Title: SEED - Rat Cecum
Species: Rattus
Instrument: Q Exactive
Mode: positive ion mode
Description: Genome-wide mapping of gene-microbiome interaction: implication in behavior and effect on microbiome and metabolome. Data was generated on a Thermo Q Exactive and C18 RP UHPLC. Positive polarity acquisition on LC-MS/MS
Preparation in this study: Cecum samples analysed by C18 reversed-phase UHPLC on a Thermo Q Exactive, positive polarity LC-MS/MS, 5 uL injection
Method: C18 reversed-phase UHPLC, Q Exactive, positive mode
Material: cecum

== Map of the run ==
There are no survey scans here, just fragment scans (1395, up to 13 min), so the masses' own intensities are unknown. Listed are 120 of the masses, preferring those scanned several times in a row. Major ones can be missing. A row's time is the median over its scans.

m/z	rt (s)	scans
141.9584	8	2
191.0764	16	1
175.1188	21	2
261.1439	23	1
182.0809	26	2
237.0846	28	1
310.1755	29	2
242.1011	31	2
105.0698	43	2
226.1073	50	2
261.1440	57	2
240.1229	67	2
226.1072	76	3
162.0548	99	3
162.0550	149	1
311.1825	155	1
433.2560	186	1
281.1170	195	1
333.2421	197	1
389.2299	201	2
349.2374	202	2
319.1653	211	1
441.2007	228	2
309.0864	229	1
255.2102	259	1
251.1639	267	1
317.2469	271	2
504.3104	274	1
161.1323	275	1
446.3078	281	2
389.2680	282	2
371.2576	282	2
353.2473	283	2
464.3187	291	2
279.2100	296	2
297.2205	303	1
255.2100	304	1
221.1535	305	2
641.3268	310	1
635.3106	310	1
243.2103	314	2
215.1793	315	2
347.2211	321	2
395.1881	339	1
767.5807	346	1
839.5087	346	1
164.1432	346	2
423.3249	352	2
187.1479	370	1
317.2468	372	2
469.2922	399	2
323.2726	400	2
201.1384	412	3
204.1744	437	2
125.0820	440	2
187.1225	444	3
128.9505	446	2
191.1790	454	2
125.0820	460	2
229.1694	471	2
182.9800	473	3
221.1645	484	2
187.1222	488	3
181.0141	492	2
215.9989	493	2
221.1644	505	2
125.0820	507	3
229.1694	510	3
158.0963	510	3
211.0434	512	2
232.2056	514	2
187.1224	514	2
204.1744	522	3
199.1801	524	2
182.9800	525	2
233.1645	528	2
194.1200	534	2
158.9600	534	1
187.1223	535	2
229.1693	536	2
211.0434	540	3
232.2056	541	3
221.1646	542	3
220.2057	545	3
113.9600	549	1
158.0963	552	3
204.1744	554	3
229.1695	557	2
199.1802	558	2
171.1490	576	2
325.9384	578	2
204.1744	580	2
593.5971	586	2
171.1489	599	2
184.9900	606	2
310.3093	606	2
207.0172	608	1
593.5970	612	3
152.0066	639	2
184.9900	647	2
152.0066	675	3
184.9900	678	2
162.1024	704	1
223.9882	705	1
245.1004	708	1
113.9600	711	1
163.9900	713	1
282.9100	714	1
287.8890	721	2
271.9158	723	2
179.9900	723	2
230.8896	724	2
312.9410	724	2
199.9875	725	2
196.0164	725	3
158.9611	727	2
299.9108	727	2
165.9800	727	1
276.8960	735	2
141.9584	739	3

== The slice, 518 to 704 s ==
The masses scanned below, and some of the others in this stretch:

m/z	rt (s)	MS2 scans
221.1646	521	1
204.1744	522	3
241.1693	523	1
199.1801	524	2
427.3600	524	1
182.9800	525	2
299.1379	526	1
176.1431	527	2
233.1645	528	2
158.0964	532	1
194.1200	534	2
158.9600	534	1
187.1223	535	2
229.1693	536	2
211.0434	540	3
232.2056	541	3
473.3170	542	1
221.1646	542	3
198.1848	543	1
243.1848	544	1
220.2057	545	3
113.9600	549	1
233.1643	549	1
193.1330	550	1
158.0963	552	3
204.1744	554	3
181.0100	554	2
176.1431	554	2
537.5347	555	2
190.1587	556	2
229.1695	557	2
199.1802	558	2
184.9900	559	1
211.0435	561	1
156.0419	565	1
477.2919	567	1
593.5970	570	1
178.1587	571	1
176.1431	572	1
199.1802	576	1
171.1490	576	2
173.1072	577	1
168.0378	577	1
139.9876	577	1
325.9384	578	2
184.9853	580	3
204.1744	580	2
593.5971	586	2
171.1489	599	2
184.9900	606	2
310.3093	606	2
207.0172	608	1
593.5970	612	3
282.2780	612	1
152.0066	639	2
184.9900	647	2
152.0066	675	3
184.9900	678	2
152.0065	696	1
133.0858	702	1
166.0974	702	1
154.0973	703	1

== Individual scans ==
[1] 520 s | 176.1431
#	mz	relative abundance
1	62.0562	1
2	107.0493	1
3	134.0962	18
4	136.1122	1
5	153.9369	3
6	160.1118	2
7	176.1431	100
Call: Peaks explained: 160.1118 C11H14N+, 136.1122 C9H14N+, 134.0962 C9H12N+. Ion formula C12H18N+; adduct and structure open.

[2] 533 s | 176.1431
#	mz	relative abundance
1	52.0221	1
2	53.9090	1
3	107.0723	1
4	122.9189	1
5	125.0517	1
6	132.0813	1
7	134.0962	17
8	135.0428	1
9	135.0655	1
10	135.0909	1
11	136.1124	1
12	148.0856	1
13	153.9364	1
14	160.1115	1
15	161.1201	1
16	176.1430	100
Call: Ion formula C12H18N+; adduct and structure open.

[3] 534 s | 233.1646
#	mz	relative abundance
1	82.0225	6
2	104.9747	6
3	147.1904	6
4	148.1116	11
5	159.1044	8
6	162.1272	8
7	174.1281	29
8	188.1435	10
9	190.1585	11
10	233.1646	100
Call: Ion formula C14H21N2O+; adduct and structure open.

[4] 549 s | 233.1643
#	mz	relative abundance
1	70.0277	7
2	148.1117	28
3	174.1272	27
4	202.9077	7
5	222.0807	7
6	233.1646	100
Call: Ion formula C14H21N2O+; adduct and structure open.

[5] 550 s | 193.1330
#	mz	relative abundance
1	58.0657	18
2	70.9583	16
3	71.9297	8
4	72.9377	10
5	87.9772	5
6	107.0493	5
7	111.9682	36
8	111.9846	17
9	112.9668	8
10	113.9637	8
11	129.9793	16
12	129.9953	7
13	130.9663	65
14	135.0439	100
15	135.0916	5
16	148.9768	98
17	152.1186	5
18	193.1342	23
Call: Ion formula probably C11H17N2O+. A better scan would help confirm this. Much of the strong signal is not assigned to this ion.

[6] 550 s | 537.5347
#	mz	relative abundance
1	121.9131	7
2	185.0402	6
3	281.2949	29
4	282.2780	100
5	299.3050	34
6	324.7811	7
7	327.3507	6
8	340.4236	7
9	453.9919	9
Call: Likely N-[2-(hexadecanoylamino)ethyl]hexadecanamide, CCCCCCCCCCCCCCCC(=O)NCCNC(=O)CCCCCCCCCCCCCCC or a close isomer (C34H68N2O2, [M+H]+).

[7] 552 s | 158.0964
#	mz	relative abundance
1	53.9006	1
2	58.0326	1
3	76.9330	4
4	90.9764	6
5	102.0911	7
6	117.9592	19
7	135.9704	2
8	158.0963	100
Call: Likely inorganic or metal-containing ion. A better scan would help confirm this.

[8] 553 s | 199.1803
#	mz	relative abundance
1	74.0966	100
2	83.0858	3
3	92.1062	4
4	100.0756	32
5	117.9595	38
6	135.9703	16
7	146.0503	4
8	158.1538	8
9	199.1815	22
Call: Fragments: 158.1538 C9H20NO+, 100.0756 C5H10NO+, 74.0966 C4H12N+. Likely formula C11H22N2O ([M+H]+, ion C11H23N2O+).
Candidates for C11H22N2O [M+H]+, with the chance of each:
  0.35 3-cyclohexyl-1,1-diethylurea, CCN(CC)C(=O)NC1CCCCC1
  0.65 not listed

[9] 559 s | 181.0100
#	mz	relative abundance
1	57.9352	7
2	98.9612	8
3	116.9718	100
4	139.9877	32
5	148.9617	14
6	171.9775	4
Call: Likely inorganic or metal-containing ion.

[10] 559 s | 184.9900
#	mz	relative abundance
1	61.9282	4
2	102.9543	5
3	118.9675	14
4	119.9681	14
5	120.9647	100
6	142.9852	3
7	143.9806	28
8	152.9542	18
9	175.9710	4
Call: Likely inorganic or metal-containing ion.

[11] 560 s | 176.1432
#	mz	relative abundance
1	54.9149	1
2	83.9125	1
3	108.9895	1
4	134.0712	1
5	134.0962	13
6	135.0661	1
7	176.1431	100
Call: Ion formula C12H18N+; adduct and structure open.

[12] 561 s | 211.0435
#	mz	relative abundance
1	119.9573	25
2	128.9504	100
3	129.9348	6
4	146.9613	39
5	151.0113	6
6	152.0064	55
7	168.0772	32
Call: Likely inorganic or metal-containing ion.

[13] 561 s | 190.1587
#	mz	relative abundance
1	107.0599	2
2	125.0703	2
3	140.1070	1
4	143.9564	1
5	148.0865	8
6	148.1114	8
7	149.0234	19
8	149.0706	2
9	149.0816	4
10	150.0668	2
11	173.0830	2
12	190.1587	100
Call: Ion formula C13H20N+; adduct and structure open. A better scan would help confirm this.

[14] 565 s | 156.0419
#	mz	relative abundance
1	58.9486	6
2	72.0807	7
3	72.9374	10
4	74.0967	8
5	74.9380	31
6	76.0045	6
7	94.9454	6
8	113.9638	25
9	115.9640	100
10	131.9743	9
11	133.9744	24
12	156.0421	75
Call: Likely inorganic or metal-containing ion.

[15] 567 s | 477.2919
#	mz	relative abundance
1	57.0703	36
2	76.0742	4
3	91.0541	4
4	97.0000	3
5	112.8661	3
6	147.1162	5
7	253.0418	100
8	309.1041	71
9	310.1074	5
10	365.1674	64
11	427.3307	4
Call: Ion formula probably C28H43FO3P+.
Candidates for C28H42FO3P [M+H]+, with the chance of each:
  0.49 CC(C)(C)c1ccc(OP(=O)(F)Oc2ccc(C(C)(C)C)cc2C(C)(C)C)c(C(C)(C)C)c1
  0.51 not listed

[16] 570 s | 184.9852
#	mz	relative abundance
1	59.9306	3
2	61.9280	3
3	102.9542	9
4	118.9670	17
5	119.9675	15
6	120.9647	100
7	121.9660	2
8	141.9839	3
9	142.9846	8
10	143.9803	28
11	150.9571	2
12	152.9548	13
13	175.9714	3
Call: Likely inorganic or metal-containing ion.

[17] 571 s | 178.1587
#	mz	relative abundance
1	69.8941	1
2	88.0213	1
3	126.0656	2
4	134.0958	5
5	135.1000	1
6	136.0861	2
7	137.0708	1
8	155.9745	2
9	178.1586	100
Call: Ion formula probably C12H20N+.

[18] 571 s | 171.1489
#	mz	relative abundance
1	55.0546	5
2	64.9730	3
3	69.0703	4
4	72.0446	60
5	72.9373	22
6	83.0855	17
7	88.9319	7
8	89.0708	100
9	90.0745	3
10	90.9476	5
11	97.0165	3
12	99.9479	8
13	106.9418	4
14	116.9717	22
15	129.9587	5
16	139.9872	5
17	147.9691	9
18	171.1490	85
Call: [M+H]+ of C9H18N2O; best candidate, uncertain: 3-Cyclohexyl-1,1-dimethylurea, CN(C)C(=O)NC1CCCCC1.
Candidates for C9H18N2O [M+H]+, with the chance of each:
  0.58 3-Cyclohexyl-1,1-dimethylurea, CN(C)C(=O)NC1CCCCC1
  0.42 not listed

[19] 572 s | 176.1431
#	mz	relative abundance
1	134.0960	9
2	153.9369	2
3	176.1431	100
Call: Ion formula C12H18N+; adduct and structure open.

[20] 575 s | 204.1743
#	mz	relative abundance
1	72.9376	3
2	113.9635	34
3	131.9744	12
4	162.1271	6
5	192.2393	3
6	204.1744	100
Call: Ion formula probably C14H22N+. A better scan would help confirm this.

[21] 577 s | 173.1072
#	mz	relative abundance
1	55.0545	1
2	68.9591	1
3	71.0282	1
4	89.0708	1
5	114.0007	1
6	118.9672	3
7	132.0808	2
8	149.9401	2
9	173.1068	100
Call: Ion formula probably C11H13N2+. A better scan would help confirm this.

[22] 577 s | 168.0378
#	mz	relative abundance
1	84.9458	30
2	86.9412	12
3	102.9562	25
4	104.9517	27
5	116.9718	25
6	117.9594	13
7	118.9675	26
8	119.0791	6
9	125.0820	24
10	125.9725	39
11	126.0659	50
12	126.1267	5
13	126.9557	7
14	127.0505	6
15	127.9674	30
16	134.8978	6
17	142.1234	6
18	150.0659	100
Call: Likely inorganic or metal-containing ion. A better scan would help confirm this.

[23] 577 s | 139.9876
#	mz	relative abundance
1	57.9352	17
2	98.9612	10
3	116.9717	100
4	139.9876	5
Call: Likely inorganic or metal-containing ion.

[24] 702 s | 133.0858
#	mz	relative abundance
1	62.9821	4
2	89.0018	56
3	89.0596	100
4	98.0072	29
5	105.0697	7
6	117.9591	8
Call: Fragments with one fitting formula: 89.0596 C4H9O2+. Often a marker: 89.0596 (polyethylene glycol unit); isomers are possible.

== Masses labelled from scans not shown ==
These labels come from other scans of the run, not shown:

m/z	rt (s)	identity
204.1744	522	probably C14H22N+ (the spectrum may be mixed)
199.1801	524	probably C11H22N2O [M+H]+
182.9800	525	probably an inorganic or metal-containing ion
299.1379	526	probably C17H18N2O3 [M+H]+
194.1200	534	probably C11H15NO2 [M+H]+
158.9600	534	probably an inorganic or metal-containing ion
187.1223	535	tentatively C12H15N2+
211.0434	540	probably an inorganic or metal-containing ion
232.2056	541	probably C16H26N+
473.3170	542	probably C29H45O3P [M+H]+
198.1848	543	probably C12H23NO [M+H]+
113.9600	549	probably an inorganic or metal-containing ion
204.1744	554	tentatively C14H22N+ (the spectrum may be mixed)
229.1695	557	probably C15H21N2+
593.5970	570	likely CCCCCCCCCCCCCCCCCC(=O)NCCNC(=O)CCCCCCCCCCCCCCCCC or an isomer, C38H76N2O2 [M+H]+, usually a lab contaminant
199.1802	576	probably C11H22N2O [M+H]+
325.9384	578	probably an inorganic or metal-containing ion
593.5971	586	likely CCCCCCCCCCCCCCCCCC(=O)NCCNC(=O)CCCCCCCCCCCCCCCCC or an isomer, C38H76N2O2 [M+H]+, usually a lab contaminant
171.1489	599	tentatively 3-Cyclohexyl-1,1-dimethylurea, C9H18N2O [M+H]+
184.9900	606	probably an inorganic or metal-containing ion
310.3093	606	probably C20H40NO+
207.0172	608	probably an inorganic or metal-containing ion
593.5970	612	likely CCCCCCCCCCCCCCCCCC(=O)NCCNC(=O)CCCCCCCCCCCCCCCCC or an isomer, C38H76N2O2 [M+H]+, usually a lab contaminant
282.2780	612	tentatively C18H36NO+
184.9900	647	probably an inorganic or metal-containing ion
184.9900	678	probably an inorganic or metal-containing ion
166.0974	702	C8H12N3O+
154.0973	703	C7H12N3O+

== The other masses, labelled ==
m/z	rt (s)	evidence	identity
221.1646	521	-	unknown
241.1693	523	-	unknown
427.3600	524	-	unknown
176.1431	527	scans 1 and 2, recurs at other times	C12H18N+ (perhaps background, or a peak's tail)
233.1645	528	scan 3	C14H21N2O+
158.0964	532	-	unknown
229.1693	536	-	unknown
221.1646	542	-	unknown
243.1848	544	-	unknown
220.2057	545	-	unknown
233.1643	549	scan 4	C14H21N2O+
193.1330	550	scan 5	tentatively C11H17N2O+ (the spectrum may be mixed)
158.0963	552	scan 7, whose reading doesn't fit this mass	unknown
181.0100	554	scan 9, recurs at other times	probably an inorganic or metal-containing ion (perhaps background, or a peak's tail)
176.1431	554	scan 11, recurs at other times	C12H18N+ (perhaps background, or a peak's tail)
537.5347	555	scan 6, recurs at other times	likely N-[2-(hexadecanoylamino)ethyl]hexadecanamide or an isomer, C34H68N2O2 [M+H]+, usually a lab contaminant (perhaps background, or a peak's tail)
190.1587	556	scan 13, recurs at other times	probably C13H20N+ (perhaps background, or a peak's tail)
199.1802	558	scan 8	probably C11H22N2O [M+H]+
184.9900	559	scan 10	probably an inorganic or metal-containing ion
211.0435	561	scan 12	probably an inorganic or metal-containing ion
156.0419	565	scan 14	probably an inorganic or metal-containing ion
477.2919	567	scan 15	tentatively C28H43FO3P+
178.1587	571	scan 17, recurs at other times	tentatively C12H20N+ (perhaps background, or a peak's tail)
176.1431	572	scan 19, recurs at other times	C12H18N+ (perhaps background, or a peak's tail)
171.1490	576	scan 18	tentatively 3-Cyclohexyl-1,1-dimethylurea, C9H18N2O [M+H]+
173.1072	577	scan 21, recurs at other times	tentatively C11H13N2+ (perhaps background, or a peak's tail)
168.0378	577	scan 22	probably an inorganic or metal-containing ion
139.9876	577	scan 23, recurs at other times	probably an inorganic or metal-containing ion (perhaps background, or a peak's tail)
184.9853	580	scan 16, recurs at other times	probably an inorganic or metal-containing ion (perhaps background, or a peak's tail)
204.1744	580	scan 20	tentatively C14H22N+
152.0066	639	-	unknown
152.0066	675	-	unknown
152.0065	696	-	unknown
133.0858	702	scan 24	unknown